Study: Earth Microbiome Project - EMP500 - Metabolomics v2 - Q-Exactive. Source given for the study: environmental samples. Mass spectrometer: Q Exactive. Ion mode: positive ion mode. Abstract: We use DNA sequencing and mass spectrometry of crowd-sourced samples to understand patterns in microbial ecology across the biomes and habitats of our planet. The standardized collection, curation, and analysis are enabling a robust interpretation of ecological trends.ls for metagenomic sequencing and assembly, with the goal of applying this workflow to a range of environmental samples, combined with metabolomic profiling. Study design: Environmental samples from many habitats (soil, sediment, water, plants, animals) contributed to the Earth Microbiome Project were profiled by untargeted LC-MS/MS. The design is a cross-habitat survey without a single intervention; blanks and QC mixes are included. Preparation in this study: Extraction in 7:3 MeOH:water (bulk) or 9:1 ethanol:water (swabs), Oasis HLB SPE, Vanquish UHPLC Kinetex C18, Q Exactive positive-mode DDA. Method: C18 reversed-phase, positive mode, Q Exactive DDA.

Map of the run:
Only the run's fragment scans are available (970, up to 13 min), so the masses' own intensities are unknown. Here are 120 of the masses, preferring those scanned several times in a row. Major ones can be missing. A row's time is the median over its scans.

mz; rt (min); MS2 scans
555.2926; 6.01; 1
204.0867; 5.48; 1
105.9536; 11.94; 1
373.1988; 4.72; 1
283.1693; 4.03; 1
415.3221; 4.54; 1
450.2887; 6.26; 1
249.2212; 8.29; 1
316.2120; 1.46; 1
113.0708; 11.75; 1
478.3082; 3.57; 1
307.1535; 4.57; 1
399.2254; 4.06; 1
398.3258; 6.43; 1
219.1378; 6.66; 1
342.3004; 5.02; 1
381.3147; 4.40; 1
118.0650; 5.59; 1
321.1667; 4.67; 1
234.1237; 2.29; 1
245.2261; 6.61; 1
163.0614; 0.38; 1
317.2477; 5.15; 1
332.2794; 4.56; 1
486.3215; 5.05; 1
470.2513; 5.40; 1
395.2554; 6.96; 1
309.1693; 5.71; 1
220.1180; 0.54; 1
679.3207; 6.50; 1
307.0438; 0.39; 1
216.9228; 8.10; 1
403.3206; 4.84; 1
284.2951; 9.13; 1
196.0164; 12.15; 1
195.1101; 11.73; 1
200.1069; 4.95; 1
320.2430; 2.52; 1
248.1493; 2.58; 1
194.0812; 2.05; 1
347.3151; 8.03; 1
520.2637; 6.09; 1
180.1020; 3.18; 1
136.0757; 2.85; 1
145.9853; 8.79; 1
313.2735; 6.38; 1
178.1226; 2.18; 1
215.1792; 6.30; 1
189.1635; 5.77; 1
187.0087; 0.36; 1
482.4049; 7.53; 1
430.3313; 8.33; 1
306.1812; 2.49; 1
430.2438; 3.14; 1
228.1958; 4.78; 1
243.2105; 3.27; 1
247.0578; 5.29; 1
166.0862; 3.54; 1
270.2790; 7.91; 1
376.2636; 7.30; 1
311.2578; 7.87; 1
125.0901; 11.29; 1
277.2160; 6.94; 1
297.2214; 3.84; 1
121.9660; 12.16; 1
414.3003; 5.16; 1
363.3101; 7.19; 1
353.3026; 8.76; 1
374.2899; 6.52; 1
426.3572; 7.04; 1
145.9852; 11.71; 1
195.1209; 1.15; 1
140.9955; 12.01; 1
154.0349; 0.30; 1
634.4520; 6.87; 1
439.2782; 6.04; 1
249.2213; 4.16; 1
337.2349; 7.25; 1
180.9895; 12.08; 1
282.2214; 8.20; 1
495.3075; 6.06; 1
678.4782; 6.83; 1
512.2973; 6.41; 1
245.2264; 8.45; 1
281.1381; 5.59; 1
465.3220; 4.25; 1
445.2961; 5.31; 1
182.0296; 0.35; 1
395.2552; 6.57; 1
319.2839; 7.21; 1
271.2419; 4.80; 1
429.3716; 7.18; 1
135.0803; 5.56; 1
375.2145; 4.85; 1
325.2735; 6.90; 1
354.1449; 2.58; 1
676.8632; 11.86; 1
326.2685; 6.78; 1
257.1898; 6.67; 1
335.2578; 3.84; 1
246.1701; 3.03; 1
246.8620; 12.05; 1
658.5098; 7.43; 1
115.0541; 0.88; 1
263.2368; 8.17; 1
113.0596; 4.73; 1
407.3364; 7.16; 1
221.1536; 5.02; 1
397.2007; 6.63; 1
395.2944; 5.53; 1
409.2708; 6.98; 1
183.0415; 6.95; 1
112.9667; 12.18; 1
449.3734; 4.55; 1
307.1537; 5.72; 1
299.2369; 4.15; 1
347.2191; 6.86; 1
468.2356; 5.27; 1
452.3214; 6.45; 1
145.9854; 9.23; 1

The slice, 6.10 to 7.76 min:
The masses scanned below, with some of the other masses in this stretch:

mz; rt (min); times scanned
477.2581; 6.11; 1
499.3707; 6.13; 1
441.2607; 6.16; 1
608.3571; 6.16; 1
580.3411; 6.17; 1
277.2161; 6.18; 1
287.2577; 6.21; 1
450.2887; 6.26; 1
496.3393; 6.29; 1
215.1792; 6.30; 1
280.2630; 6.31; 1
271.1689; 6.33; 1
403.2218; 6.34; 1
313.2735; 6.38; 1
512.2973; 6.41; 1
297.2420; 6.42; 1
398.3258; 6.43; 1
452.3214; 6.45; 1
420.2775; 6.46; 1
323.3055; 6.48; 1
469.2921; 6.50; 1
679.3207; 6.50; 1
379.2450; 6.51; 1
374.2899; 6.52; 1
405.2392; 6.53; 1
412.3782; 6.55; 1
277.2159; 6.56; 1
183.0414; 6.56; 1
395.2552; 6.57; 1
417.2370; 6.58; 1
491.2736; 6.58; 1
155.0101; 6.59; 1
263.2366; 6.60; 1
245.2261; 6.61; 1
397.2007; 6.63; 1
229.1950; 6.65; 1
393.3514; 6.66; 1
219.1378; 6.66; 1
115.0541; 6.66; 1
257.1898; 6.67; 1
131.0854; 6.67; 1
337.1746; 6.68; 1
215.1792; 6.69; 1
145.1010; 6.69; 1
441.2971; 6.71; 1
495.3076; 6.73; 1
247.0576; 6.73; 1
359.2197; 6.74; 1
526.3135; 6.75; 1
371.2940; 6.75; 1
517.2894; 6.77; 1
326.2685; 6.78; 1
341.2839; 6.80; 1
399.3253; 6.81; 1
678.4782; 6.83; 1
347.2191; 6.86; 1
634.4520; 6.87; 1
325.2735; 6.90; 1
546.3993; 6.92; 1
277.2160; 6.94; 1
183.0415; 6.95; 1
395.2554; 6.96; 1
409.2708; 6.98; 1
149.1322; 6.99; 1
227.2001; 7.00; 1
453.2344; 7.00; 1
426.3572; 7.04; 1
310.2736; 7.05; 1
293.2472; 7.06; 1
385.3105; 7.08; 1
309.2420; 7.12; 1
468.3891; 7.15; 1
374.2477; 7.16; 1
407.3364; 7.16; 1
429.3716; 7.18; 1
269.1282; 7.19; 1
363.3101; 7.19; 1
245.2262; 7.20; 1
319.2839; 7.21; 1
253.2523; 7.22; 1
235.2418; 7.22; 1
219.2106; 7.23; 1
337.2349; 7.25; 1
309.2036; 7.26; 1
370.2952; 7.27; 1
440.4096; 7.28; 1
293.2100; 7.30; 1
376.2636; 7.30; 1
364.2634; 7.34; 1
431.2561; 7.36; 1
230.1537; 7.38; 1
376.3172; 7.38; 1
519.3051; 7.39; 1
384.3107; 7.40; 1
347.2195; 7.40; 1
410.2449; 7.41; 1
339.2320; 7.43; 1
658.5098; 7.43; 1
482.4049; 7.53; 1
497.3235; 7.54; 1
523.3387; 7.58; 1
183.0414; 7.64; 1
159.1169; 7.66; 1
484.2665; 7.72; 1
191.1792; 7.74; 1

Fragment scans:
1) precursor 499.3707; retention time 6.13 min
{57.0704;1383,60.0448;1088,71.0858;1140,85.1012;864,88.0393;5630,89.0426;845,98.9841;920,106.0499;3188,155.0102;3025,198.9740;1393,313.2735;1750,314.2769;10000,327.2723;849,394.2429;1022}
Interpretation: Low-mass fragments fit 106.0499 C3H8NO3+, 88.0393 C3H6NO2+, 85.1012 C6H13+, 71.0858 C5H11+, 60.0448 C2H6NO+, 57.0704 C4H9+.

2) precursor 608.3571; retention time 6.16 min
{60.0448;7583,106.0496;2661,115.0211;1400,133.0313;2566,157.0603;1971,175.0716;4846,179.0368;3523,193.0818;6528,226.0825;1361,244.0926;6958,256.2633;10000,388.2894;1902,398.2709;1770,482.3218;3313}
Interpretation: Low-mass fragments fit 157.0603 C6H9N2O3+, 106.0496 C3H8NO3+, 60.0448 C2H6NO+.

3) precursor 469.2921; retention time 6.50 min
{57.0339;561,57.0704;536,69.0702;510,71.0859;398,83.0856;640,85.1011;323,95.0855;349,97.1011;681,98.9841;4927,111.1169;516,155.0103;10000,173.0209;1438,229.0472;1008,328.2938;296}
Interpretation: Lipid LPG O-16:1 (C22H45O8P, [M+H]+); chains and positions are not fixed.
Assigned peaks: 229.0472 C6H14O7P+; 173.0209 C3H10O6P+; 155.0103 C3H8O5P+; 111.1169 C8H15+; 98.9841 H4O4P+; 97.1011 C7H13+; 83.0856 C6H11+; 69.0702 C5H9+; 57.0704 C4H9+; 57.0339 C3H5O+

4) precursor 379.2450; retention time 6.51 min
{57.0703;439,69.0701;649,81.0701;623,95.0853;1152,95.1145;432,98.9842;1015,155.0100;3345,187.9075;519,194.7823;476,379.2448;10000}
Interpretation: Best ion formula, uncertain: C20H36NaO5+. This scan alone may not settle the call.
Assigned peaks: 379.2448 C20H36NaO5+ precursor; 95.0853 C7H11+; 81.0701 C6H9+; 69.0701 C5H9+; 57.0703 C4H9+
Candidates for C20H36O5 [M+Na]+, with the chance of each: 13,14-dihydro Prostaglandin E1, CCCCCC(O)CCC1C(O)CC(=O)C1CCCCCCC(=O)O: 0.11; something else: 0.89

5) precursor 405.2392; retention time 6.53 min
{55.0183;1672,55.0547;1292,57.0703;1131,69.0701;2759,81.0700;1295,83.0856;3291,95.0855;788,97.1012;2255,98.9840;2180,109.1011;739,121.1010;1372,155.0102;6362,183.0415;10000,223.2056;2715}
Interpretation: Low-mass fragments fit 121.1010 C9H13+, 109.1011 C8H13+, 97.1012 C7H13+, 95.0855 C7H11+, 83.0856 C6H11+, 81.0700 C6H9+, 69.0701 C5H9+, 57.0703 C4H9+, 55.0547 C4H7+, 55.0183 C3H3O+. Ranked ion formulas (unconfirmed): C20H38O6P+, score 0.25.

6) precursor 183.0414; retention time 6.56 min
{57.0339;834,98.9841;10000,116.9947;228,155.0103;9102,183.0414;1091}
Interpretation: Likely formula C5H11O5P ([M+H]+, ion C5H12O5P+). Class: Organic phosphoric acids and derivatives.
Assigned peaks: 183.0414 C5H12O5P+ precursor; 155.0103 C3H8O5P+; 98.9841 H4O4P+; 57.0339 C3H5O+
Candidates for C5H11O5P [M+H]+, with the chance of each: ethyl oxiran-2-ylmethyl hydrogen phosphate, CCOP(=O)(O)OCC1CO1: 0.30; CCOP1(=O)OCC(CO)O1 (in silico): 0.10; CCOP1(=O)OCC(O)CO1 (in silico): 0.03; something else: 0.57

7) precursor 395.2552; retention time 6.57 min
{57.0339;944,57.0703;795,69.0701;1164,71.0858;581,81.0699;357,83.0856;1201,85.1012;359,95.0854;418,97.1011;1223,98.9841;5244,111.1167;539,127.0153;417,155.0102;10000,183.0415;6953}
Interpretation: A weak lead: LPA O-16:1, C19H39O6P, [M+H]+.
Assigned peaks: 183.0415 C5H12O5P+; 155.0102 C3H8O5P+; 127.0153 C2H8O4P+; 111.1167 C8H15+; 98.9841 H4O4P+; 97.1011 C7H13+; 95.0854 C7H11+; 83.0856 C6H11+; 71.0858 C5H11+; 69.0701 C5H9+; 57.0703 C4H9+; 57.0339 C3H5O+

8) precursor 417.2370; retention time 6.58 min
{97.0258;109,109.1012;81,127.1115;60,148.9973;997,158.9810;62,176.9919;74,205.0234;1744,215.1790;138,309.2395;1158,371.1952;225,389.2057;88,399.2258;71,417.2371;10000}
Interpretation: Appears at about the same time as scan 7, and the two masses fit one molecule, C19H39O6P, as [M+H]+ there and [M+Na]+ here. The ion is then C19H39NaO6P+.
Assigned peaks: 417.2371 C19H39NaO6P+ precursor; 399.2258 C19H37NaO5P+; 389.2057 C17H35NaO6P+; 371.1952 C17H33NaO5P+; 309.2395 C17H34NaO3+; 215.1790 C16H23+; 205.0234 C5H11NaO5P+; 176.9919 C3H7NaO5P+; 148.9973 C2H7NaO4P+; 109.1012 C8H13+; 97.0258 C3H6NaO2+

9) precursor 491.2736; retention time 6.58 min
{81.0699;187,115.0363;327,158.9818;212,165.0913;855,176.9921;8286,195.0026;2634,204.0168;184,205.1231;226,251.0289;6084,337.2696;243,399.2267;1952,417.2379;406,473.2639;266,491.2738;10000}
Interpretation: Elutes with scan 3, and the two masses fit one molecule, C22H45O8P, as [M+H]+ there and [M+Na]+ here. A weak lead: LPG O-16:1, C22H45O8P, [M+Na]+.
Assigned peaks: 491.2738 C22H45NaO8P+ precursor; 417.2379 C19H39NaO6P+; 399.2267 C19H37NaO5P+; 251.0289 C6H13NaO7P+; 195.0026 C3H9NaO6P+; 176.9921 C3H7NaO5P+; 165.0913 C10H13O2+

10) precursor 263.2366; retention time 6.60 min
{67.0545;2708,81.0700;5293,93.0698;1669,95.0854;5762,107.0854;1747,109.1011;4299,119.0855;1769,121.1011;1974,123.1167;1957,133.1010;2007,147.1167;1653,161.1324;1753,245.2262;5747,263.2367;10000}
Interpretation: Composition C18H31O+; not identified further.
Assigned peaks: 263.2367 C18H31O+ precursor; 245.2262 C18H29+; 161.1324 C12H17+; 147.1167 C11H15+; 133.1010 C10H13+; 123.1167 C9H15+; 121.1011 C9H13+; 119.0855 C9H11+; 109.1011 C8H13+; 107.0854 C8H11+; 95.0854 C7H11+; 93.0698 C7H9+; 81.0700 C6H9+; 67.0545 C5H7+

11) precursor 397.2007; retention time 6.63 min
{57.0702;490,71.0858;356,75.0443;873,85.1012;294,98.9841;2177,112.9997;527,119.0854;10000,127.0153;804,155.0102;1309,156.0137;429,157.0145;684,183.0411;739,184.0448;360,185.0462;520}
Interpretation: Composition C24H29O5+; not identified further. This scan alone may not settle the call.
Assigned peaks: 119.0854 C9H11+; 75.0443 C3H7O2+; 57.0702 C4H9+
Candidates for C24H30O6 [M+H-H2O]+, with the chance of each: Dimethyldibenzylidene sorbitol, Cc1ccc(C2OC3COC(c4ccc(C)c(C)c4)OC3C(C(O)CO)O2)cc1C: 0.17; Cc1ccc(C)c(C2OC3COC(c4cc(C)ccc4C)OC3C(C(O)CO)O2)c1: 0.06; something else: 0.77

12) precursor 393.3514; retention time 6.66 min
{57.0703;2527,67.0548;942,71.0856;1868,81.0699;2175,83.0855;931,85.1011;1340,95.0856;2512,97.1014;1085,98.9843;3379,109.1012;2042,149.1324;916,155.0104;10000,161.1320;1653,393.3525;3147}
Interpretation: Best ion formula, uncertain: C29H45+. This scan alone may not settle the call.
Assigned peaks: 393.3525 C29H45+ precursor; 161.1320 C12H17+; 149.1324 C11H17+; 109.1012 C8H13+; 97.1014 C7H13+; 95.0856 C7H11+; 85.1011 C6H13+; 83.0855 C6H11+; 81.0699 C6H9+; 71.0856 C5H11+; 67.0548 C5H7+; 57.0703 C4H9+

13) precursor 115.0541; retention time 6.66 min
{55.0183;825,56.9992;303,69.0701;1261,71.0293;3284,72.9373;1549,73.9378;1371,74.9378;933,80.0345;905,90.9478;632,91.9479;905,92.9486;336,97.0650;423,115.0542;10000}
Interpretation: No annotation.

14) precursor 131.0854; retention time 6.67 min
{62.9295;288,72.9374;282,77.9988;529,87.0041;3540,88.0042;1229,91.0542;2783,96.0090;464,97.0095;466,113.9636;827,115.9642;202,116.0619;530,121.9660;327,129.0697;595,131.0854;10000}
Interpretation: Composition C10H11+; not identified further.

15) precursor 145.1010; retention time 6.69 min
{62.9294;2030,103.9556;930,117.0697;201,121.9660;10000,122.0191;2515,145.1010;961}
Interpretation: Composition C11H13+; not identified further. This scan alone may not settle the call. Some main peaks are unassigned, so the spectrum may be mixed.

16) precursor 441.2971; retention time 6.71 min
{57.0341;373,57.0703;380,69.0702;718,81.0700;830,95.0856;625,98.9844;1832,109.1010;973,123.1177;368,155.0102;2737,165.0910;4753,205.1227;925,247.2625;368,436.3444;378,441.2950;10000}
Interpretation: Best ion formula, uncertain: C26H42NaO4+. Another ion of the same compound would help confirm this.
Assigned peaks: 441.2950 C26H42NaO4+ precursor; 205.1227 C13H17O2+; 165.0910 C10H13O2+; 123.1177 C9H15+; 109.1010 C8H13+; 95.0856 C7H11+; 81.0700 C6H9+; 69.0702 C5H9+; 57.0703 C4H9+; 57.0341 C3H5O+

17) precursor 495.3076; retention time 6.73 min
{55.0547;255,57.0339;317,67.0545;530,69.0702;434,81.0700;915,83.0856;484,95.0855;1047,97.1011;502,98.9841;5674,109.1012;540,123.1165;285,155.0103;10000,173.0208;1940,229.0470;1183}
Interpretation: Likely formula C24H47O8P ([M+H]+, ion C24H48O8P+).
Assigned peaks: 229.0470 C6H14O7P+; 173.0208 C3H10O6P+; 155.0103 C3H8O5P+; 109.1012 C8H13+; 98.9841 H4O4P+; 97.1011 C7H13+; 95.0855 C7H11+; 83.0856 C6H11+; 81.0700 C6H9+; 69.0702 C5H9+; 67.0545 C5H7+

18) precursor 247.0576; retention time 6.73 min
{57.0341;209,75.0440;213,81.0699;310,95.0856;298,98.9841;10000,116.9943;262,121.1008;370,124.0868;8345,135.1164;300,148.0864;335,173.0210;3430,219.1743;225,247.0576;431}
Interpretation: Tentatively glycero-3-phospho-(1'-glycerol), O=P(O)(OCC(O)CO)OCC(O)CO (C6H15O8P, [M+H]+).
Assigned peaks: 247.0576 C6H16O8P+ precursor; 173.0210 C3H10O6P+; 98.9841 H4O4P+
Candidates for C6H15O8P [M+H]+, with the chance of each: glycero-3-phospho-(1'-glycerol), O=P(O)(OCC(O)CO)OCC(O)CO: 0.67; O=P(O)(OCC(O)CO)OC(CO)CO: 0.04; something else: 0.29

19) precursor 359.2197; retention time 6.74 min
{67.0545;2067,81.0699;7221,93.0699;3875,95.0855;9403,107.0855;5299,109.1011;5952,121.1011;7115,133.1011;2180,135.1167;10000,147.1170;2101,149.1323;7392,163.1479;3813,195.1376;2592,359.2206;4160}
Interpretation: Best ion formula, uncertain: C22H31O4+.
Assigned peaks: 359.2206 C22H31O4+ precursor; 195.1376 C12H19O2+; 163.1479 C12H19+; 149.1323 C11H17+; 147.1170 C11H15+; 135.1167 C10H15+; 133.1011 C10H13+; 121.1011 C9H13+; 109.1011 C8H13+; 107.0855 C8H11+; 95.0855 C7H11+; 93.0699 C7H9+; 81.0699 C6H9+; 67.0545 C5H7+

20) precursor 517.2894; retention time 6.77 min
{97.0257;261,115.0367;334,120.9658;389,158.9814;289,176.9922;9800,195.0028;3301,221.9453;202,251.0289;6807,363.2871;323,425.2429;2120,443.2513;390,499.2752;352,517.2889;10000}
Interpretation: Elutes with scan 17, and the two masses fit one molecule, C24H47O8P, as [M+H]+ there and [M+Na]+ here. A weak lead: LPG O-18:2, C24H47O8P, [M+Na]+.
Assigned peaks: 517.2889 C24H47NaO8P+ precursor; 425.2429 C21H39NaO5P+; 251.0289 C6H13NaO7P+; 195.0028 C3H9NaO6P+; 176.9922 C3H7NaO5P+

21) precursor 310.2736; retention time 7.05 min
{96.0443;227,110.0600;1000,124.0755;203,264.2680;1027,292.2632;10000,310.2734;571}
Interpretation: Composition C19H36NO2+; not identified further.
Assigned peaks: 310.2734 C19H36NO2+ precursor; 292.2632 C19H34NO+; 264.2680 C18H34N+; 110.0600 C6H8NO+

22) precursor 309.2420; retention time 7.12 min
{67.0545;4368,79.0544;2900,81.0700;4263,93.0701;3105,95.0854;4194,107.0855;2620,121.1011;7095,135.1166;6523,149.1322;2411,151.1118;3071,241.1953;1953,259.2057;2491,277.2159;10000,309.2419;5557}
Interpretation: Composition C19H33O3+; not identified further. Class: Fatty Acyls.
Assigned peaks: 309.2419 C19H33O3+ precursor; 277.2159 C18H29O2+; 259.2057 C18H27O+; 241.1953 C18H25+; 151.1118 C10H15O+; 149.1322 C11H17+; 135.1166 C10H15+; 121.1011 C9H13+; 107.0855 C8H11+; 95.0854 C7H11+; 93.0701 C7H9+; 81.0700 C6H9+; 79.0544 C6H7+; 67.0545 C5H7+

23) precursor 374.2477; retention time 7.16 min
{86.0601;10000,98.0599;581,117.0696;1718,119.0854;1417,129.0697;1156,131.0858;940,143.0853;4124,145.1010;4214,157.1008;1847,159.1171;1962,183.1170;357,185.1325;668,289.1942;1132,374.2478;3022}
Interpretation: Composition C26H32NO+; not identified further.
Assigned peaks: 374.2478 C26H32NO+ precursor; 289.1942 C22H25+; 185.1325 C14H17+; 159.1171 C12H15+; 157.1008 C12H13+; 145.1010 C11H13+; 143.0853 C11H11+; 131.0858 C10H11+; 129.0697 C10H9+; 119.0854 C9H11+; 117.0696 C9H9+; 98.0599 C5H8NO+; 86.0601 C4H8NO+

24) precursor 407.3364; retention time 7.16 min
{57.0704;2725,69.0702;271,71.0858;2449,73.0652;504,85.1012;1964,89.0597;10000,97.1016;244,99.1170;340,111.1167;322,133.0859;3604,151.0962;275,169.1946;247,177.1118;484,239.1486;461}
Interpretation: Putatively Laureth-5 (C22H46O6, [M+H]+): CCCCCCCCCCCCOCCOCCOCCOCCOCCO Chain isomers are possible.
Assigned peaks: 239.1486 C10H23O6+; 169.1946 C12H25+; 151.0962 C6H15O4+; 111.1167 C8H15+; 99.1170 C7H15+; 97.1016 C7H13+; 85.1012 C6H13+; 73.0652 C4H9O+; 71.0858 C5H11+; 69.0702 C5H9+; 57.0704 C4H9+

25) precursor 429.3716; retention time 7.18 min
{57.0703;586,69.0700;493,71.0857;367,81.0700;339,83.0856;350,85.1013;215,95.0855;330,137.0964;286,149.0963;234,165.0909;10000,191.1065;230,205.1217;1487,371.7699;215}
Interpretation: Composition C29H49O2+; not identified further.
Assigned peaks: 205.1217 C13H17O2+; 165.0909 C10H13O2+; 69.0700 C5H9+; 57.0703 C4H9+
Candidates for C29H48O2 [M+H]+, with the chance of each: Cc1c(C)c2c(c(C)c1O)CCC(C)(C=CCC(C)CCCC(C)CCCC(C)C)O2: 0.26; something else: 0.74

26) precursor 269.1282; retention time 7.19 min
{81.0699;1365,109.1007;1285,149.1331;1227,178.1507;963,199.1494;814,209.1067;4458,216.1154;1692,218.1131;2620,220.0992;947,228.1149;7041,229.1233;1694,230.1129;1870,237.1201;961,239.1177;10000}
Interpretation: Precursor loses CH2O to 239.1177, C2H4O2 to 209.1067. Ranked ion formulas (unconfirmed): C16H17N2O2+, score 0.84. The first would be C16H16N2O2 as [M+H]+. Under C16H17N2O2+: assigned product ions: 239.1177 C15H15N2O+, 209.1067 C14H13N2+, 109.1007 C8H13+, 81.0699 C6H9+.

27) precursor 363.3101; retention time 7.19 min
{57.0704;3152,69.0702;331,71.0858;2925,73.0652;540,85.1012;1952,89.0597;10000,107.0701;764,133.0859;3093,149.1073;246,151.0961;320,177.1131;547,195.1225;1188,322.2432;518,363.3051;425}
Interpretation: [M+H]+, C20H42O5, CCCCCCCCCCCCOCCOCCOCCOCCO, 3,6,9,12-Tetraoxatetracosan-1-ol [level 2] The spectrum does not place double bonds or branches.
Assigned peaks: 195.1225 C8H19O5+; 151.0961 C6H15O4+; 107.0701 C4H11O3+; 85.1012 C6H13+; 73.0652 C4H9O+; 71.0858 C5H11+; 69.0702 C5H9+; 57.0704 C4H9+

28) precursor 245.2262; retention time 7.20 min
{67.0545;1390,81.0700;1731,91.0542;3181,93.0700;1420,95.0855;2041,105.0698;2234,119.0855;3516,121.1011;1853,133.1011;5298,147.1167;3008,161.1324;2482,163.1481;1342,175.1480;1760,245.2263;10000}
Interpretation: Composition C18H29+; not identified further.
Assigned peaks: 245.2263 C18H29+ precursor; 175.1480 C13H19+; 163.1481 C12H19+; 161.1324 C12H17+; 147.1167 C11H15+; 133.1011 C10H13+; 121.1011 C9H13+; 119.0855 C9H11+; 105.0698 C8H9+; 95.0855 C7H11+; 93.0700 C7H9+; 91.0542 C7H7+; 81.0700 C6H9+; 67.0545 C5H7+

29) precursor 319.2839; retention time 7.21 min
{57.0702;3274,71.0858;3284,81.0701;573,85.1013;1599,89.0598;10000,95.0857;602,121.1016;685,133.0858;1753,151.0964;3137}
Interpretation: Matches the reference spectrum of Triethylene Glycol Monododecyl Ether. Formula C18H38O4, ion [M+H]+, structure C(CO)OCCOCCOCCCCCCCCCCCC. Chain isomers are possible.
Assigned peaks: 151.0964 C6H15O4+; 85.1013 C6H13+; 71.0858 C5H11+; 57.0702 C4H9+

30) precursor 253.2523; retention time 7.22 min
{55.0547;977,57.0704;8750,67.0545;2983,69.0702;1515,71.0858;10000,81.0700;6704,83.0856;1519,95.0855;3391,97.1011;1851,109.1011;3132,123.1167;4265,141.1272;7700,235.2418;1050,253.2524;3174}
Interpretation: Composition C17H33O+; not identified further.
Assigned peaks: 253.2524 C17H33O+ precursor; 235.2418 C17H31+; 141.1272 C9H17O+; 123.1167 C9H15+; 109.1011 C8H13+; 97.1011 C7H13+; 95.0855 C7H11+; 83.0856 C6H11+; 81.0700 C6H9+; 71.0858 C5H11+; 69.0702 C5H9+; 67.0545 C5H7+; 57.0704 C4H9+; 55.0547 C4H7+

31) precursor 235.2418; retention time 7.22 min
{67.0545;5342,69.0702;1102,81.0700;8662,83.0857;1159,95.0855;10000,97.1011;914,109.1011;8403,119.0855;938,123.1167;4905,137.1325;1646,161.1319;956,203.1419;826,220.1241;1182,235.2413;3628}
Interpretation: Composition C17H31+; not identified further.
Assigned peaks: 235.2413 C17H31+ precursor; 137.1325 C10H17+; 123.1167 C9H15+; 109.1011 C8H13+; 97.1011 C7H13+; 95.0855 C7H11+; 83.0857 C6H11+; 81.0700 C6H9+; 69.0702 C5H9+; 67.0545 C5H7+
Candidates, with the chance of each: heptadeca-8,10-dien-7-ol, CCCCCCC=CC=CC(O)CCCCCC as [M+H-H2O]+: 0.10; heptadeca-9,11-dien-8-ol, CCCCCC=CC=CC(O)CCCCCCC as [M+H-H2O]+: 0.10; heptadeca-7,9-dien-6-ol, CCCCCCCC=CC=CC(O)CCCCC as [M+H-H2O]+: 0.10; 3Z,6Z,9Z-Heptadecatriene, CCC=CCC=CCC=CCCCCCCC as [M+H]+: 0.08; something else: 0.62

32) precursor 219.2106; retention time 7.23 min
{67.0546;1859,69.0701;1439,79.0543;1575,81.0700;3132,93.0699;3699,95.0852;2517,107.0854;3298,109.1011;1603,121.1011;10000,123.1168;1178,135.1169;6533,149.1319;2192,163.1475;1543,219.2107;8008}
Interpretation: Composition C16H27+; not identified further.
Assigned peaks: 219.2107 C16H27+ precursor; 163.1475 C12H19+; 149.1319 C11H17+; 135.1169 C10H15+; 123.1168 C9H15+; 121.1011 C9H13+; 109.1011 C8H13+; 107.0854 C8H11+; 95.0852 C7H11+; 93.0699 C7H9+; 81.0700 C6H9+; 79.0543 C6H7+; 69.0701 C5H9+; 67.0546 C5H7+

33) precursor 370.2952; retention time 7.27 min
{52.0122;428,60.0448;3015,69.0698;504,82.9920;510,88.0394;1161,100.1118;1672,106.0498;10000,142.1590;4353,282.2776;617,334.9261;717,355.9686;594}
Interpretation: Composition C21H40NO4+; not identified further.
Assigned peaks: 142.1590 C9H20N+; 106.0498 C3H8NO3+; 100.1118 C6H14N+; 88.0394 C3H6NO2+; 69.0698 C5H9+; 60.0448 C2H6NO+

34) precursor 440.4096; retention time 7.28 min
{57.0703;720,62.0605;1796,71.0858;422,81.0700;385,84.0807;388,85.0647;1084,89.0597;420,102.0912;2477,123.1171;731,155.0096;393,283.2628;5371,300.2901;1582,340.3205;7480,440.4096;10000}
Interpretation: Likely formula C27H53NO3 ([M+H]+, ion C27H54NO3+).
Assigned peaks: 440.4096 C27H54NO3+ precursor; 340.3205 C21H42NO2+; 300.2901 C18H38NO2+; 283.2628 C18H35O2+; 123.1171 C9H15+; 102.0912 C5H12NO+; 85.0647 C5H9O+; 84.0807 C5H10N+; 81.0700 C6H9+; 71.0858 C5H11+; 62.0605 C2H8NO+; 57.0703 C4H9+
Candidates for C27H53NO3 [M+H]+, with the chance of each: CCCCCCCCCCCCCCCC(=O)OCCN1C(C)(C)CC(O)CC1(C)C (in silico): 0.20; something else: 0.80

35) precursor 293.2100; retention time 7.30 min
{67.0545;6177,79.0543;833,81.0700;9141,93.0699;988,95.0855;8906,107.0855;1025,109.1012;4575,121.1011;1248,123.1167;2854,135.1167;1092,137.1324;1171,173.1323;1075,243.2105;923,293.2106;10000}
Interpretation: Composition C18H29O3+; not identified further.
Assigned peaks: 293.2106 C18H29O3+ precursor; 173.1323 C13H17+; 137.1324 C10H17+; 135.1167 C10H15+; 123.1167 C9H15+; 121.1011 C9H13+; 109.1012 C8H13+; 107.0855 C8H11+; 95.0855 C7H11+; 93.0699 C7H9+; 81.0700 C6H9+; 79.0543 C6H7+; 67.0545 C5H7+

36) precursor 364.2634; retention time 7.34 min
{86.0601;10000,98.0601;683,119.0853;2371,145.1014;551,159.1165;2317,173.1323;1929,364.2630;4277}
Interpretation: Composition C25H34NO+; not identified further.
Assigned peaks: 364.2630 C25H34NO+ precursor; 173.1323 C13H17+; 159.1165 C12H15+; 145.1014 C11H13+; 119.0853 C9H11+; 98.0601 C5H8NO+; 86.0601 C4H8NO+

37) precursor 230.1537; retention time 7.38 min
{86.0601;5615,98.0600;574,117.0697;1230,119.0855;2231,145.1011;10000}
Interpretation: Composition C15H20NO+; not identified further.
Assigned peaks: 145.1011 C11H13+; 119.0855 C9H11+; 117.0697 C9H9+; 98.0600 C5H8NO+; 86.0601 C4H8NO+

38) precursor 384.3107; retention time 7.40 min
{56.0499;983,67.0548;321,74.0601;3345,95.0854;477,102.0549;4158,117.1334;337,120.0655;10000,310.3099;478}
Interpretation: FA 18:1 amide of threonine, C22H41NO4, [M+H]+ (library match).
Assigned peaks: 120.0655 C4H10NO3+; 102.0549 C4H8NO2+; 95.0854 C7H11+; 74.0601 C3H8NO+; 67.0548 C5H7+; 56.0499 C3H6N+

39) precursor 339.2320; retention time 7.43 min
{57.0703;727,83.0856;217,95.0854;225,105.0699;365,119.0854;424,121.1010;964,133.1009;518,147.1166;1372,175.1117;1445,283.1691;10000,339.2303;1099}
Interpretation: Composition C23H31O2+; not identified further.
Assigned peaks: 339.2303 C23H31O2+ precursor; 283.1691 C19H23O2+; 175.1117 C12H15O+; 147.1166 C11H15+; 133.1009 C10H13+; 121.1010 C9H13+; 119.0854 C9H11+; 57.0703 C4H9+

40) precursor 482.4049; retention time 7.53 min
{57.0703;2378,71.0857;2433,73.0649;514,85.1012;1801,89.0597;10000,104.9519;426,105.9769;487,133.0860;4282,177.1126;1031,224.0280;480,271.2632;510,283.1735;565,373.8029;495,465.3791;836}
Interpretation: Likely formula C25H52O7 ([M+NH4]+, ion C25H56NO7+).
Assigned peaks: 465.3791 C25H53O7+; 85.1012 C6H13+; 73.0649 C4H9O+; 71.0857 C5H11+; 57.0703 C4H9+

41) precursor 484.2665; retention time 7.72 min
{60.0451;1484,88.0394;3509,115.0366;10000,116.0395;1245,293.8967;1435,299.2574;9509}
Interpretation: Best ion formula, uncertain: C21H43NO9P+.
Assigned peaks: 299.2574 C18H35O3+; 88.0394 C3H6NO2+; 60.0451 C2H6NO+

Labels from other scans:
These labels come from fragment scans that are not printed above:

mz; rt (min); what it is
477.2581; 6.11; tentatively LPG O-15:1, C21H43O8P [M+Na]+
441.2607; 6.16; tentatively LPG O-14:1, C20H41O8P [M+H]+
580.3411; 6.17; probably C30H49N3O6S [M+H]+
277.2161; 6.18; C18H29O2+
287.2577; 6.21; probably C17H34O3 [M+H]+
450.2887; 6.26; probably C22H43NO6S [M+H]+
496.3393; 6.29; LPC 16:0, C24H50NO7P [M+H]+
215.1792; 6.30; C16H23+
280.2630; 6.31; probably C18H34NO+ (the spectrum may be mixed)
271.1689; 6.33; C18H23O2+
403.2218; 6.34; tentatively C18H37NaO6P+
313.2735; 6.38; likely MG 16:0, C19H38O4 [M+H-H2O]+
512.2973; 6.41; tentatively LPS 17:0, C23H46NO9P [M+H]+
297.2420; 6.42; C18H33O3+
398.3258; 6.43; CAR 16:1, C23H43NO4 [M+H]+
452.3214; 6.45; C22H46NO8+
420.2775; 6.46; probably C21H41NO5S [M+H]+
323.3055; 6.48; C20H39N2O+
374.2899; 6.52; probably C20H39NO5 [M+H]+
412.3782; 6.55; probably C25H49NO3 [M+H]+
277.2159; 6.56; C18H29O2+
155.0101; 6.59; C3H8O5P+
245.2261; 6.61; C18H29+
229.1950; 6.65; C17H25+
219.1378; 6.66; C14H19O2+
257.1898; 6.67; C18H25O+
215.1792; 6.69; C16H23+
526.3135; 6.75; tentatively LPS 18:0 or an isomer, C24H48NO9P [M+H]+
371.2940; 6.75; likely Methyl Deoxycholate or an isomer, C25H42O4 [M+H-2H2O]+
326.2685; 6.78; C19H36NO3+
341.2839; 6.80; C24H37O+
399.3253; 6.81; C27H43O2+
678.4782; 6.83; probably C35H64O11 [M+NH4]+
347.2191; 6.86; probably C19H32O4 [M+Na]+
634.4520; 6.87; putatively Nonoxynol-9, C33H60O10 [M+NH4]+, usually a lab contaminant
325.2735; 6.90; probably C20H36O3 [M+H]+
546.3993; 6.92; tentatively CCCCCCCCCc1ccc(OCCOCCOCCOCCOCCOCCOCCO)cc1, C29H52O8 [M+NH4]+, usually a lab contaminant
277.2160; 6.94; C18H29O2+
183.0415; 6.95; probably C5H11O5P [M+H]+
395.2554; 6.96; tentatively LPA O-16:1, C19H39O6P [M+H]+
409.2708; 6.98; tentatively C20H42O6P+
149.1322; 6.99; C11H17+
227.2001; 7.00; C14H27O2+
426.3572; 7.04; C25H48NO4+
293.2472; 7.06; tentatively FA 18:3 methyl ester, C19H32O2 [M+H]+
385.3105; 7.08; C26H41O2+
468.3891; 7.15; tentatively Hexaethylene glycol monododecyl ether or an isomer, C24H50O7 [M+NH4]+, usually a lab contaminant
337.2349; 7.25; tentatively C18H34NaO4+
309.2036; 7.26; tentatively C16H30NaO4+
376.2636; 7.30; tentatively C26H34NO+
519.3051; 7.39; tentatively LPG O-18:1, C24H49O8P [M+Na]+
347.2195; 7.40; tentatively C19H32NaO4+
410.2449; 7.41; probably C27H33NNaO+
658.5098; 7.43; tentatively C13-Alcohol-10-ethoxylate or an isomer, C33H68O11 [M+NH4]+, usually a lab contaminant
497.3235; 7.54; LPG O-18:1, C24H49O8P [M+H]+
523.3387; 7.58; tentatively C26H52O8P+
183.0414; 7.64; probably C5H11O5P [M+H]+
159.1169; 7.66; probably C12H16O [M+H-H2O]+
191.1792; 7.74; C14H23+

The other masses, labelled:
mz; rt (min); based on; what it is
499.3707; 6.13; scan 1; no label
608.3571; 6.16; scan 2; no label
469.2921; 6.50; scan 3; LPG O-16:1, C22H45O8P [M+H]+
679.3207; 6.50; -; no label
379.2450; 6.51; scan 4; tentatively C20H36NaO5+
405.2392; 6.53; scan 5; no label
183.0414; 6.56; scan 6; probably C5H11O5P [M+H]+
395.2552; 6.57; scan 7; tentatively LPA O-16:1, C19H39O6P [M+H]+
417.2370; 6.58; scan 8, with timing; probably [M+Na]+ of the molecule that gives 395.2552 (tentatively LPA O-16:1)
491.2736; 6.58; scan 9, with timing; probably [M+Na]+ of the molecule that gives 469.2921 (LPG O-16:1)
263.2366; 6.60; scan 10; C18H31O+
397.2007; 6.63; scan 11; probably C24H29O5+
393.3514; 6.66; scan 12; tentatively C29H45+
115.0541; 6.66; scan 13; no label
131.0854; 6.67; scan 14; probably C10H11+
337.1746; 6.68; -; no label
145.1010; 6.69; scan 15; probably C11H13+ (the spectrum may be mixed)
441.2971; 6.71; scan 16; tentatively C26H42NaO4+
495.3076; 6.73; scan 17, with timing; probably [M+H]+ of the molecule that gives 517.2894 (tentatively LPG O-18:2)
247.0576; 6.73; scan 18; tentatively glycero-3-phospho-(1'-glycerol), C6H15O8P [M+H]+
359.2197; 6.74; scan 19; tentatively C22H31O4+
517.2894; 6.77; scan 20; tentatively LPG O-18:2, C24H47O8P [M+Na]+
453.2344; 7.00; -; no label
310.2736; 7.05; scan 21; C19H36NO2+
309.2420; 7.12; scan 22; C19H33O3+
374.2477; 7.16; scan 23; C26H32NO+
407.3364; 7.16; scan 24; putatively Laureth-5 or an isomer, C22H46O6 [M+H]+, usually a lab contaminant
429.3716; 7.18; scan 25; C29H49O2+
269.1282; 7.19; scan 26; no label
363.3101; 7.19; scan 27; putatively 3,6,9,12-Tetraoxatetracosan-1-ol or an isomer, C20H42O5 [M+H]+, usually a lab contaminant
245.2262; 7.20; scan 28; C18H29+
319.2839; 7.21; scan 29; putatively Triethylene Glycol Monododecyl Ether or an isomer, C18H38O4 [M+H]+, usually a lab contaminant
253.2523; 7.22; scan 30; C17H33O+
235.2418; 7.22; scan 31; C17H31+
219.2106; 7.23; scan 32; C16H27+
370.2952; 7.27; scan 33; C21H40NO4+
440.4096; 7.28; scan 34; probably C27H53NO3 [M+H]+
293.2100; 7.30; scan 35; C18H29O3+
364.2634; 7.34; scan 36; C25H34NO+
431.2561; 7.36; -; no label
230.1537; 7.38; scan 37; C15H20NO+
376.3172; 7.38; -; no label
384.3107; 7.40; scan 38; putatively FA 18:1 amide of threonine, C22H41NO4 [M+H]+
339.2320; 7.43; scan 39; C23H31O2+
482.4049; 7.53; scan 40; probably C25H52O7 [M+NH4]+
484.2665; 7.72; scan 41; tentatively C21H43NO9P+

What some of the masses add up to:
- At 6.50 min, 2 masses probably come from one molecule, LPG O-16:1 (C22H45O8P): 469.2921 [M+H]+ and 491.2736 [M+Na]+.
- At 6.57 min, 2 masses probably come from one molecule, tentatively LPA O-16:1 (C19H39O6P): 395.2552 [M+H]+ and 417.2370 [M+Na]+.
- At 6.77 min, 2 masses probably come from one molecule, tentatively LPG O-18:2 (C24H47O8P): 517.2894 [M+Na]+ and 495.3076 [M+H]+.